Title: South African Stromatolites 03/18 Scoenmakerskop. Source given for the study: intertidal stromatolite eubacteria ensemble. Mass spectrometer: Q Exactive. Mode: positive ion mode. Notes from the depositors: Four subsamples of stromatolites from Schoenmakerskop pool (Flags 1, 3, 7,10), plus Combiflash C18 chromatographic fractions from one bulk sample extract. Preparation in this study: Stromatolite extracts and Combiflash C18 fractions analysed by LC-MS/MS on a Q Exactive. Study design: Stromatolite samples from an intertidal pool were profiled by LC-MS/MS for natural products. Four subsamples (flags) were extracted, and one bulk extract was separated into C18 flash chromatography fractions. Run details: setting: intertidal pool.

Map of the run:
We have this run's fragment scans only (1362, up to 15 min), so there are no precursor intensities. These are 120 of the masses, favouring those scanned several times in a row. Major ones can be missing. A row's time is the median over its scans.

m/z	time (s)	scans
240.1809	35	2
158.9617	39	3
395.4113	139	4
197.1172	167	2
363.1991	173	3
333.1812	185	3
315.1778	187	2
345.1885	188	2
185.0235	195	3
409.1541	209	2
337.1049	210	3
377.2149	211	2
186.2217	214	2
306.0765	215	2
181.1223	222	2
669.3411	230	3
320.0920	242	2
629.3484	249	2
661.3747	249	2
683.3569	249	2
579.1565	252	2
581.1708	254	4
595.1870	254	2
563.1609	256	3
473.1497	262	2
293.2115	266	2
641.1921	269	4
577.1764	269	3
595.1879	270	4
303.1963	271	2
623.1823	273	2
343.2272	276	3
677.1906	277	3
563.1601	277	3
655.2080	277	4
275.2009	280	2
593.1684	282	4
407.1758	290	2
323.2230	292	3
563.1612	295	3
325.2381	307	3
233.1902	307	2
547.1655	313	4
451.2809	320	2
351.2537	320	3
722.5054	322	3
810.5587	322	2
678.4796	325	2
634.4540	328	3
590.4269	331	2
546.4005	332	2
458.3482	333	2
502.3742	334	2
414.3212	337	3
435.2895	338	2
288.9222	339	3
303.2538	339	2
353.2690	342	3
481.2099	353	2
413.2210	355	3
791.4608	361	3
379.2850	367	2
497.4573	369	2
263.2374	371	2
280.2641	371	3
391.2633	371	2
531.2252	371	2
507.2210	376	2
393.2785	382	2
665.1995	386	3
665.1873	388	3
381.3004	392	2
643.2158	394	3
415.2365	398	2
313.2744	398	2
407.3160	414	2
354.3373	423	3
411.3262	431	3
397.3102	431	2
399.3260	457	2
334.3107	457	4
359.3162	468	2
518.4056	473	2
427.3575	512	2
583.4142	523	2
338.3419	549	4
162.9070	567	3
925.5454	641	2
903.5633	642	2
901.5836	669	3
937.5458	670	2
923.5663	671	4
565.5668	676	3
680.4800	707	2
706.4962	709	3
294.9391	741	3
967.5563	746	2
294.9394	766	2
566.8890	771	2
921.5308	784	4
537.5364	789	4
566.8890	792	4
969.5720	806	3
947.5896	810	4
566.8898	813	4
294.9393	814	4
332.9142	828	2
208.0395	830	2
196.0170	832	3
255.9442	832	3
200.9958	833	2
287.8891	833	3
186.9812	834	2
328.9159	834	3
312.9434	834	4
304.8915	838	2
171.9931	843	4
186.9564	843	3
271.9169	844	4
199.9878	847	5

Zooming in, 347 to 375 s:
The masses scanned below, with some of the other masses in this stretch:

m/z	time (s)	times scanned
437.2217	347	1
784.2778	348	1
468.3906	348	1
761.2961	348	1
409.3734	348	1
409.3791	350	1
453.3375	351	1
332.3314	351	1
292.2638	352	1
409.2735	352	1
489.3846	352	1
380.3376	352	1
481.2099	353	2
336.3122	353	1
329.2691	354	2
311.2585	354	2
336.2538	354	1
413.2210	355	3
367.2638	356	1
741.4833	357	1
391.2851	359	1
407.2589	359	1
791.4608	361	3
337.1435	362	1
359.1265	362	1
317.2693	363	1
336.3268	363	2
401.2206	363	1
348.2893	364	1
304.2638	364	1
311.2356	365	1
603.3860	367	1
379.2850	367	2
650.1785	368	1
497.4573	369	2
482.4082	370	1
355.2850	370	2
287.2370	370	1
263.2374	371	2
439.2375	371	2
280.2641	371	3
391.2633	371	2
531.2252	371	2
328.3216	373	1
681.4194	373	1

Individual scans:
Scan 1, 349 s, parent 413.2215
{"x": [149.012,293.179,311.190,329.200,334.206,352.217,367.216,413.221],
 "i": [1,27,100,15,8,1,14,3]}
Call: Mass differences fit CH2O2 to 367.216. Tentative formulas, best first: C19H33N4O4S+ 0.10.

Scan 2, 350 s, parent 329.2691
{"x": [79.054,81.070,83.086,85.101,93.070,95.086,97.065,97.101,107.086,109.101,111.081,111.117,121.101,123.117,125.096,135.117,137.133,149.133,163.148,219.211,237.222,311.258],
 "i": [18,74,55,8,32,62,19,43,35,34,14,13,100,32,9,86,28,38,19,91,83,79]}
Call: Likely formula C19H36O4 ([M+H]+, ion C19H37O4+). Likely class: Glycerolipids.
Fragment ions:
- 311.258 C19H35O3+ (H2O lost)
- 237.222 C16H29O+ (C3H8O3 lost)
- 219.211 C16H27+
- 163.148 C12H19+
- 149.133 C11H17+
- 137.133 C10H17+ (C9H20O4 lost)
- 135.117 C10H15+
- 125.096 C8H13O+
- 123.117 C9H15+
- 121.101 C9H13+
- 111.117 C8H15+
- 111.081 C7H11O+
- 109.101 C8H13+
- 107.086 C8H11+
- 97.101 C7H13+
- 97.065 C6H9O+
- 95.086 C7H11+
- 93.070 C7H9+
- 85.101 C6H13+
- 83.086 C6H11+
- 81.070 C6H9+
- 79.054 C6H7+

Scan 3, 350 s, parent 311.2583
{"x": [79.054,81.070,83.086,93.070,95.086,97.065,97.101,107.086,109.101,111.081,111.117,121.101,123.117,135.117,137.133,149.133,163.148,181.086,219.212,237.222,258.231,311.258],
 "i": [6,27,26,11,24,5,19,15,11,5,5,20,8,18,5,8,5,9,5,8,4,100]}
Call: Appears at about the same time as scan 2, and together they fit one molecule, C19H36O4, as [M+H]+ there and [M+H-H2O]+ here. That would make the ion C19H35O3+.
Fragment ions:
- 311.258 C19H35O3+ precursor
- 237.222 C16H29O+ (C3H6O2 lost)
- 219.212 C16H27+ (C3H8O3 lost)
- 163.148 C12H19+ (C7H16O3 lost)
- 149.133 C11H17+ (C8H18O3 lost)
- 137.133 C10H17+ (C9H18O3 lost)
- 135.117 C10H15+ (C9H20O3 lost)
- 123.117 C9H15+ (C10H20O3 lost)
- 121.101 C9H13+ (C10H22O3 lost)
- 111.117 C8H15+
- 111.081 C7H11O+
- 109.101 C8H13+
- 107.086 C8H11+
- 97.101 C7H13+
- 97.065 C6H9O+
- 95.086 C7H11+
- 93.070 C7H9+
- 83.086 C6H11+
- 81.070 C6H9+
- 79.054 C6H7+

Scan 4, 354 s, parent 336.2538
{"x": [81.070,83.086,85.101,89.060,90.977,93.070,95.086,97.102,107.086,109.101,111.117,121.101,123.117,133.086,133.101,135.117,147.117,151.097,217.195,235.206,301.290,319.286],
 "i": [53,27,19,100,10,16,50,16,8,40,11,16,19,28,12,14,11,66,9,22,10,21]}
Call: Ion formula probably C20H34NO3+. This spectrum alone may not be enough to confirm it.
Fragment ions:
- 235.206 C16H27O+ (C4H7NO2 lost)
- 217.195 C16H25+ (C4H9NO3 lost)
- 147.117 C11H15+ (C9H19NO3 lost)
- 135.117 C10H15+
- 133.101 C10H13+
- 123.117 C9H15+
- 121.101 C9H13+
- 111.117 C8H15+
- 109.101 C8H13+
- 107.086 C8H11+
- 97.102 C7H13+
- 95.086 C7H11+
- 93.070 C7H9+
- 85.101 C6H13+
- 83.086 C6H11+
- 81.070 C6H9+

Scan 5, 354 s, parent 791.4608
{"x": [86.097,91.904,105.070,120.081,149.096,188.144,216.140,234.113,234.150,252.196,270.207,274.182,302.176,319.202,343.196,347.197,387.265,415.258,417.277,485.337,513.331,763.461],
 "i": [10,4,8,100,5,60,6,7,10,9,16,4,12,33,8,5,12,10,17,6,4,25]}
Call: Likely formula C44H62N4O9 ([M+H]+, ion C44H63N4O9+).
Fragment ions:
- 485.337 C29H45N2O4+
- 417.277 C24H37N2O4+
- 415.258 C24H35N2O4+
- 387.265 C23H35N2O3+
- 347.197 C19H27N2O4+
- 319.202 C18H27N2O3+
- 302.176 C18H24NO3+
- 270.207 C15H28NO3+
- 252.196 C15H26NO2+
- 234.150 C14H20NO2+
- 234.113 C13H16NO3+
- 216.140 C14H18NO+
- 188.144 C13H18N+
- 149.096 C10H13O+
- 120.081 C8H10N+
- 105.070 C8H9+
- 86.097 C5H12N+

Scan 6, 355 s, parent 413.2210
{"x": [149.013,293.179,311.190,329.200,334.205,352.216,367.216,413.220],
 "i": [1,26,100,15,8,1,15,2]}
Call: Mass differences fit CH2O2 to 367.216. Tentative formulas, best first: C21H34ClN2O4+ 0.23.

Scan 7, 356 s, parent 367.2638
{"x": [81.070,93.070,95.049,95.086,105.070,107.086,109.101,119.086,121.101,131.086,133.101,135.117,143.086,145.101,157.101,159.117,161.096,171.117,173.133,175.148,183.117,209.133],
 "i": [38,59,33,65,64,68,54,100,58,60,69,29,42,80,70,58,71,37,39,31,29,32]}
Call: Ion formula C25H35O2+; adduct and structure open. Likely class: Prenol lipids.
Fragment ions:
- 209.133 C16H17+ (C9H18O2 lost)
- 183.117 C14H15+ (C11H20O2 lost)
- 175.148 C13H19+ (C12H16O2 lost)
- 173.133 C13H17+ (C12H18O2 lost)
- 171.117 C13H15+ (C12H20O2 lost)
- 161.096 C11H13O+
- 159.117 C12H15+
- 157.101 C12H13+
- 145.101 C11H13+
- 143.086 C11H11+
- 135.117 C10H15+
- 133.101 C10H13+
- 131.086 C10H11+
- 121.101 C9H13+
- 119.086 C9H11+
- 109.101 C8H13+
- 107.086 C8H11+
- 105.070 C8H9+
- 95.086 C7H11+
- 95.049 C6H7O+
- 93.070 C7H9+
- 81.070 C6H9+
Possible structures (probability):
- CC(C=O)=CC=CC=C(C)C=CC=C(C)C=CC1C(C)=CC(O)CC1(C)C as [M+H]+ 0.19
- CC(C=O)=CC=CC=C(C)C=CC=C(C)C=CC1(O)C(C)(C)CCCC1(C)O as [M+H-H2O]+ 0.08
- not listed 0.73

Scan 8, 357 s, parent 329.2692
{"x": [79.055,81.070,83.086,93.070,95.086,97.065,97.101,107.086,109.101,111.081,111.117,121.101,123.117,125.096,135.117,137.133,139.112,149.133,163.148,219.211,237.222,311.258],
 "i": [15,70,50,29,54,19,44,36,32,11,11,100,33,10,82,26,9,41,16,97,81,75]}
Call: Likely formula C19H36O4 ([M+H]+, ion C19H37O4+).
Fragment ions:
- 311.258 C19H35O3+ (H2O lost)
- 237.222 C16H29O+ (C3H8O3 lost)
- 219.211 C16H27+
- 163.148 C12H19+
- 149.133 C11H17+
- 139.112 C9H15O+ (C10H22O3 lost)
- 137.133 C10H17+ (C9H20O4 lost)
- 135.117 C10H15+
- 125.096 C8H13O+
- 123.117 C9H15+
- 121.101 C9H13+
- 111.117 C8H15+
- 111.081 C7H11O+
- 109.101 C8H13+
- 107.086 C8H11+
- 97.101 C7H13+
- 97.065 C6H9O+
- 95.086 C7H11+
- 93.070 C7H9+
- 83.086 C6H11+
- 81.070 C6H9+
- 79.055 C6H7+

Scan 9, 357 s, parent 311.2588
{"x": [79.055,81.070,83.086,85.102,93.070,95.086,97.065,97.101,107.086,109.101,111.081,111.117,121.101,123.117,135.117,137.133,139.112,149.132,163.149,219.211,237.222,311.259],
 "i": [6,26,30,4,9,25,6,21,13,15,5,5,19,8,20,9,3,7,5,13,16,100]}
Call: Appears at about the same time as scan 2, and together they fit one molecule, C19H36O4, as [M+H]+ there and [M+H-H2O]+ here. The ion is then C19H35O3+.
Fragment ions:
- 311.259 C19H35O3+ precursor
- 237.222 C16H29O+ (C3H6O2 lost)
- 219.211 C16H27+ (C3H8O3 lost)
- 163.149 C12H19+ (C7H16O3 lost)
- 149.132 C11H17+ (C8H18O3 lost)
- 139.112 C9H15O+ (C10H20O2 lost)
- 137.133 C10H17+ (C9H18O3 lost)
- 135.117 C10H15+ (C9H20O3 lost)
- 123.117 C9H15+ (C10H20O3 lost)
- 121.101 C9H13+ (C10H22O3 lost)
- 111.117 C8H15+
- 111.081 C7H11O+
- 109.101 C8H13+
- 107.086 C8H11+
- 97.101 C7H13+
- 97.065 C6H9O+
- 95.086 C7H11+
- 93.070 C7H9+
- 85.102 C6H13+
- 83.086 C6H11+
- 81.070 C6H9+
- 79.055 C6H7+

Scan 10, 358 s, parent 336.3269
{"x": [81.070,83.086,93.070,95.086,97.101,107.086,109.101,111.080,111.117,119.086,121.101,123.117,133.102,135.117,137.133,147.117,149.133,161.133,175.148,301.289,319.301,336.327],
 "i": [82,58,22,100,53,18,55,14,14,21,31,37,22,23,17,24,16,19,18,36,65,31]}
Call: Likely formula C22H41NO ([M+H]+, ion C22H42NO+).
Fragment ions:
- 336.327 C22H42NO+ precursor
- 319.301 C22H39O+ (NH3 lost)
- 301.289 C22H37+ (H2O + NH3 lost)
- 175.148 C13H19+
- 161.133 C12H17+
- 149.133 C11H17+ (C11H25NO lost)
- 147.117 C11H15+
- 137.133 C10H17+ (C12H25NO lost)
- 135.117 C10H15+
- 133.102 C10H13+
- 123.117 C9H15+
- 121.101 C9H13+
- 119.086 C9H11+
- 111.117 C8H15+
- 111.080 C7H11O+
- 109.101 C8H13+
- 107.086 C8H11+
- 97.101 C7H13+
- 95.086 C7H11+
- 93.070 C7H9+
- 83.086 C6H11+
- 81.070 C6H9+

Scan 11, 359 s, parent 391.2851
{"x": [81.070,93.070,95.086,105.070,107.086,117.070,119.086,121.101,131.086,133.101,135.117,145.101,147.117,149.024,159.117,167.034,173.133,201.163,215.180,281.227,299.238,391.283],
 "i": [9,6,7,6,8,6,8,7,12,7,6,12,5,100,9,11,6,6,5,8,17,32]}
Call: Ion formula C24H39O4+; adduct and structure open.
Fragment ions:
- 391.283 C24H39O4+ precursor
- 299.238 C21H31O+ (C3H8O3 lost)
- 281.227 C21H29+
- 215.180 C16H23+ (C8H16O4 lost)
- 201.163 C15H21+ (C9H18O4 lost)
- 173.133 C13H17+
- 167.034 C8H7O4+
- 159.117 C12H15+
- 149.024 C8H5O3+
- 147.117 C11H15+
- 145.101 C11H13+
- 135.117 C10H15+
- 133.101 C10H13+
- 131.086 C10H11+
- 121.101 C9H13+
- 119.086 C9H11+
- 117.070 C9H9+
- 107.086 C8H11+
- 105.070 C8H9+
- 95.086 C7H11+
- 93.070 C7H9+
- 81.070 C6H9+

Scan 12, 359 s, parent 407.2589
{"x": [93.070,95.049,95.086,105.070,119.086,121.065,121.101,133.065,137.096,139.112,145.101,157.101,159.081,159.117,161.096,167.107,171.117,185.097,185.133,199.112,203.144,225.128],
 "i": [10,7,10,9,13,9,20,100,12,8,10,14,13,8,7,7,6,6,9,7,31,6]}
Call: Ion formula C27H35O3+; adduct and structure open. Likely class: Prenol lipids.
Fragment ions:
- 225.128 C16H17O+ (C11H18O2 lost)
- 203.144 C14H19O+
- 199.112 C14H15O+
- 185.133 C14H17+
- 185.097 C13H13O+
- 171.117 C13H15+
- 167.107 C10H15O2+
- 161.096 C11H13O+
- 159.117 C12H15+
- 159.081 C11H11O+
- 157.101 C12H13+
- 145.101 C11H13+
- 139.112 C9H15O+
- 137.096 C9H13O+
- 133.065 C9H9O+
- 121.101 C9H13+
- 121.065 C8H9O+
- 119.086 C9H11+
- 105.070 C8H9+
- 95.086 C7H11+
- 95.049 C6H7O+
- 93.070 C7H9+

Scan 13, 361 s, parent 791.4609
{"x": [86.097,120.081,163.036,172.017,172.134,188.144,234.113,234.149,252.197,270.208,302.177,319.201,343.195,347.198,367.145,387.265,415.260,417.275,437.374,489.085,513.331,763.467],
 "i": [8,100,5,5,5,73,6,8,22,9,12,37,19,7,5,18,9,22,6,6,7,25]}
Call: Likely formula C44H62N4O9 ([M+H]+, ion C44H63N4O9+).
Fragment ions:
- 763.467 C43H63N4O8+ (CO lost)
- 513.331 C30H45N2O5+
- 437.374 C26H49N2O3+
- 417.275 C24H37N2O4+
- 415.260 C24H35N2O4+
- 387.265 C23H35N2O3+
- 347.198 C19H27N2O4+
- 319.201 C18H27N2O3+
- 302.177 C18H24NO3+
- 252.197 C15H26NO2+
- 234.149 C14H20NO2+
- 234.113 C13H16NO3+
- 188.144 C13H18N+
- 172.134 C9H18NO2+
- 163.036 C4H7N2O5+
- 120.081 C8H10N+
- 86.097 C5H12N+

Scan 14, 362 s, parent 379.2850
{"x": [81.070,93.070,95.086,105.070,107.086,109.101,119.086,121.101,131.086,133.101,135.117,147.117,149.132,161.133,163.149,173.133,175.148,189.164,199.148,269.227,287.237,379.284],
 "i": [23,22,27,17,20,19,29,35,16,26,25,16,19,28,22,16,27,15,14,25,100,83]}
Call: Likely formula C23H38O4 ([M+H]+, ion C23H39O4+). Likely class: Glycerolipids.
Fragment ions:
- 379.284 C23H39O4+ precursor
- 287.237 C20H31O+ (C3H8O3 lost)
- 269.227 C20H29+
- 199.148 C15H19+
- 189.164 C14H21+ (C9H18O4 lost)
- 175.148 C13H19+
- 173.133 C13H17+
- 163.149 C12H19+
- 161.133 C12H17+
- 149.132 C11H17+
- 147.117 C11H15+
- 135.117 C10H15+
- 133.101 C10H13+
- 131.086 C10H11+
- 121.101 C9H13+
- 119.086 C9H11+
- 109.101 C8H13+
- 107.086 C8H11+
- 105.070 C8H9+
- 95.086 C7H11+
- 93.070 C7H9+
- 81.070 C6H9+

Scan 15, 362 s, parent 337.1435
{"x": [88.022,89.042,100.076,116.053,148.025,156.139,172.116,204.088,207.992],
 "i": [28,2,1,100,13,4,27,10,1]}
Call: Ion formula probably C14H29N2OS3+.
Fragment ions:
- 204.088 C9H18NS2+ (C5H11NOS lost)
- 172.116 C9H18NS+ (C5H11NOS2 lost)
- 148.025 C5H10NS2+ (C9H19NOS lost)
- 116.053 C5H10NS+
- 88.022 C3H6NS+

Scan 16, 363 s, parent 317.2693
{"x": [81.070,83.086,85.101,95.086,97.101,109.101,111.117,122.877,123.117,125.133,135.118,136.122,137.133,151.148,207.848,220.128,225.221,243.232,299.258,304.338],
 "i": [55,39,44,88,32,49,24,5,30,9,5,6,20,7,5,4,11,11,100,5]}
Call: [M+H]+ of MG 15:0, C18H36O4.
Fragment ions:
- 299.258 C18H35O3+ (H2O lost)
- 243.232 C15H31O2+ (C3H6O2 lost)
- 225.221 C15H29O+ (C3H8O3 lost)
- 151.148 C11H19+
- 137.133 C10H17+
- 135.118 C10H15+
- 125.133 C9H17+ (C9H20O4 lost)
- 123.117 C9H15+
- 111.117 C8H15+
- 109.101 C8H13+
- 97.101 C7H13+
- 95.086 C7H11+
- 85.101 C6H13+
- 83.086 C6H11+
- 81.070 C6H9+

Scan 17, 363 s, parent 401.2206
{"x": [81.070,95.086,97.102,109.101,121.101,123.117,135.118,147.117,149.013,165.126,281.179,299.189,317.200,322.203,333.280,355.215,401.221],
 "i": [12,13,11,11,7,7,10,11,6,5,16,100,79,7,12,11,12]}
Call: Mass differences fit CH2O2 to 355.215. Fragments with one fitting formula: 147.117 C11H15+, 123.117 C9H15+, 121.101 C9H13+, 109.101 C8H13+, 97.102 C7H13+, 95.086 C7H11+, 81.070 C6H9+. Tentative formulas, best first: C19H34N2O5P+ 0.14.

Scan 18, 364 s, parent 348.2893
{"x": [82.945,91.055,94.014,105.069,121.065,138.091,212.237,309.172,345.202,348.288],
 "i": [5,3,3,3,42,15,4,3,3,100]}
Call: Ion formula C22H38NO2+; adduct and structure open.
Fragment ions:
- 348.288 C22H38NO2+ precursor
- 212.237 C14H30N+ (C8H8O2 lost)
- 138.091 C8H12NO+
- 121.065 C8H9O+
- 91.055 C7H7+

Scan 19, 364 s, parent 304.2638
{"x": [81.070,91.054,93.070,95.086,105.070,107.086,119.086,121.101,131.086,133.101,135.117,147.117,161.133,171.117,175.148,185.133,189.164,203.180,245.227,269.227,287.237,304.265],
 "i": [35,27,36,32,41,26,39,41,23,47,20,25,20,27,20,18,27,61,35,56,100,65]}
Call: Likely formula C20H33NO ([M+H]+, ion C20H34NO+). Likely class: Fatty Acyls.
Fragment ions:
- 304.265 C20H34NO+ precursor
- 287.237 C20H31O+ (NH3 lost)
- 269.227 C20H29+ (H2O + NH3 lost)
- 245.227 C18H29+ (C2H5NO lost)
- 203.180 C15H23+ (C5H11NO lost)
- 189.164 C14H21+ (C6H13NO lost)
- 175.148 C13H19+ (C7H15NO lost)
- 161.133 C12H17+ (C8H17NO lost)
- 147.117 C11H15+ (C9H19NO lost)
- 135.117 C10H15+ (C10H19NO lost)
- 133.101 C10H13+ (C10H21NO lost)
- 131.086 C10H11+ (C10H23NO lost)
- 121.101 C9H13+ (C11H21NO lost)
- 119.086 C9H11+ (C11H23NO lost)
- 107.086 C8H11+ (C12H23NO lost)
- 105.070 C8H9+ (C12H25NO lost)
- 95.086 C7H11+
- 93.070 C7H9+
- 91.054 C7H7+
- 81.070 C6H9+

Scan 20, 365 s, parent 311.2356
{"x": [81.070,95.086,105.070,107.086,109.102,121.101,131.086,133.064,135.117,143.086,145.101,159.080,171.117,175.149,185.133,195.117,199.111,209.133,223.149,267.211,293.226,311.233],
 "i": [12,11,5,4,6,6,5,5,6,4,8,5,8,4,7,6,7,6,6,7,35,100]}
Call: Fragments with one fitting formula: 171.117 C13H15+, 145.101 C11H13+, 135.117 C10H15+, 131.086 C10H11+, 121.101 C9H13+, 109.102 C8H13+, 107.086 C8H11+, 105.070 C8H9+, 95.086 C7H11+, 81.070 C6H9+.

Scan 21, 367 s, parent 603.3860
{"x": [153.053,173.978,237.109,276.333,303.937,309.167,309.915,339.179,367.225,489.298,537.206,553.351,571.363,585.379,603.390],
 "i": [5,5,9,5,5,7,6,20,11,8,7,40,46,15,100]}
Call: Tentative formulas, best first: C33H56NaO8+ 0.12.

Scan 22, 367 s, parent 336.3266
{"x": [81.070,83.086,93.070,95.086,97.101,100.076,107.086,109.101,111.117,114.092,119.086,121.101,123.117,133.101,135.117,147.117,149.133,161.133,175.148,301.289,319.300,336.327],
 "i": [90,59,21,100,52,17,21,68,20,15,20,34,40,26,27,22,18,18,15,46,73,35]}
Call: Likely formula C22H41NO ([M+H]+, ion C22H42NO+).
Fragment ions:
- 336.327 C22H42NO+ precursor
- 319.300 C22H39O+ (NH3 lost)
- 301.289 C22H37+ (H2O + NH3 lost)
- 175.148 C13H19+
- 161.133 C12H17+
- 149.133 C11H17+ (C11H25NO lost)
- 147.117 C11H15+
- 135.117 C10H15+
- 133.101 C10H13+
- 123.117 C9H15+
- 121.101 C9H13+
- 119.086 C9H11+
- 114.092 C6H12NO+
- 111.117 C8H15+
- 109.101 C8H13+
- 107.086 C8H11+
- 100.076 C5H10NO+
- 97.101 C7H13+
- 95.086 C7H11+
- 93.070 C7H9+
- 83.086 C6H11+
- 81.070 C6H9+

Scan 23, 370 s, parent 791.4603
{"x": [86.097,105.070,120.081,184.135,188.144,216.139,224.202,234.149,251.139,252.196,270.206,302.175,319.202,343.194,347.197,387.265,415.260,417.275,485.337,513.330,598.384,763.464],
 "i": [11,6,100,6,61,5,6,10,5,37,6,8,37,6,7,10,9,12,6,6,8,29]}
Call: Likely formula C44H62N4O9 ([M+H]+, ion C44H63N4O9+).
Fragment ions:
- 763.464 C43H63N4O8+ (CO lost)
- 598.384 C34H52N3O6+ (C10H11NO3 lost)
- 485.337 C29H45N2O4+
- 417.275 C24H37N2O4+
- 415.260 C24H35N2O4+
- 387.265 C23H35N2O3+
- 347.197 C19H27N2O4+
- 319.202 C18H27N2O3+
- 302.175 C18H24NO3+
- 270.206 C15H28NO3+
- 252.196 C15H26NO2+
- 251.139 C13H19N2O3+
- 234.149 C14H20NO2+
- 224.202 C14H26NO+
- 216.139 C14H18NO+
- 188.144 C13H18N+
- 120.081 C8H10N+
- 105.070 C8H9+
- 86.097 C5H12N+

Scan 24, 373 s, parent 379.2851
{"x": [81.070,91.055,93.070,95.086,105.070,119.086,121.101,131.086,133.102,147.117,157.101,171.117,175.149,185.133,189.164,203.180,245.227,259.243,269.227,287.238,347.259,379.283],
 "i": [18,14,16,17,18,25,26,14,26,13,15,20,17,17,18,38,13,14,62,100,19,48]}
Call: Likely formula C23H38O4 ([M+H]+, ion C23H39O4+). Likely class: Glycerolipids.
Fragment ions:
- 379.283 C23H39O4+ precursor
- 347.259 C22H35O3+ (CH4O lost)
- 287.238 C20H31O+ (C3H8O3 lost)
- 269.227 C20H29+
- 259.243 C19H31+ (C4H8O4 lost)
- 245.227 C18H29+ (C5H10O4 lost)
- 203.180 C15H23+ (C8H16O4 lost)
- 189.164 C14H21+ (C9H18O4 lost)
- 185.133 C14H17+
- 175.149 C13H19+
- 171.117 C13H15+
- 157.101 C12H13+
- 147.117 C11H15+
- 133.102 C10H13+
- 131.086 C10H11+
- 121.101 C9H13+
- 119.086 C9H11+
- 105.070 C8H9+
- 95.086 C7H11+
- 93.070 C7H9+
- 91.055 C7H7+
- 81.070 C6H9+

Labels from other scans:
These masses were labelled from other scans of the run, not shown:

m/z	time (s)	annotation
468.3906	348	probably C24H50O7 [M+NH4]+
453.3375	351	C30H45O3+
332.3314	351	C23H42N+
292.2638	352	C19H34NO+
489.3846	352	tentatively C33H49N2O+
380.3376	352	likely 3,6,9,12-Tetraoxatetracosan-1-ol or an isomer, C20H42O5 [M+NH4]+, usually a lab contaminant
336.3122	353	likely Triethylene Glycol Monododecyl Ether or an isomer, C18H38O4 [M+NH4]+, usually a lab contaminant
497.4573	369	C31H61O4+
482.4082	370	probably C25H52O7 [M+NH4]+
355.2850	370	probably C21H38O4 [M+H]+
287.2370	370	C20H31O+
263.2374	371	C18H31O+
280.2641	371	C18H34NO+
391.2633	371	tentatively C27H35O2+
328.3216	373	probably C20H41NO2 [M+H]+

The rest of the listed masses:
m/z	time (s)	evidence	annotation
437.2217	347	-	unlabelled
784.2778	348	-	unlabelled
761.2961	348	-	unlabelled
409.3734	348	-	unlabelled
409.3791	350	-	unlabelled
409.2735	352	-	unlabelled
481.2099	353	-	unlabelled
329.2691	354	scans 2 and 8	probably C19H36O4 [M+H]+
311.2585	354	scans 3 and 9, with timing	probably [M+H-H2O]+ of the molecule that gives 329.2691 (C19H36O4)
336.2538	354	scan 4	tentatively C20H34NO3+
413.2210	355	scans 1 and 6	unlabelled
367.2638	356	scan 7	C25H35O2+
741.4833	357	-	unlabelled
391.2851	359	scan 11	C24H39O4+
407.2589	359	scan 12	C27H35O3+
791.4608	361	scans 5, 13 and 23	probably C44H62N4O9 [M+H]+
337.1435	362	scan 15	tentatively C14H29N2OS3+
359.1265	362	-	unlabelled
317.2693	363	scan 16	MG 15:0, C18H36O4 [M+H]+
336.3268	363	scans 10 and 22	probably C22H41NO [M+H]+
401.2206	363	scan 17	unlabelled
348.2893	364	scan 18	C22H38NO2+
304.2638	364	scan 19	probably C20H33NO [M+H]+
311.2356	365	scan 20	unlabelled
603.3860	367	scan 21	unlabelled
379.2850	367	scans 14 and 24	probably C23H38O4 [M+H]+
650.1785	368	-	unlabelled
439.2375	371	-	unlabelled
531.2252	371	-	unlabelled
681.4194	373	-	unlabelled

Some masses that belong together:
- At 354 s, 2 masses probably come from one molecule, C19H36O4: 329.2691 [M+H]+ and 311.2585 [M+H-H2O]+.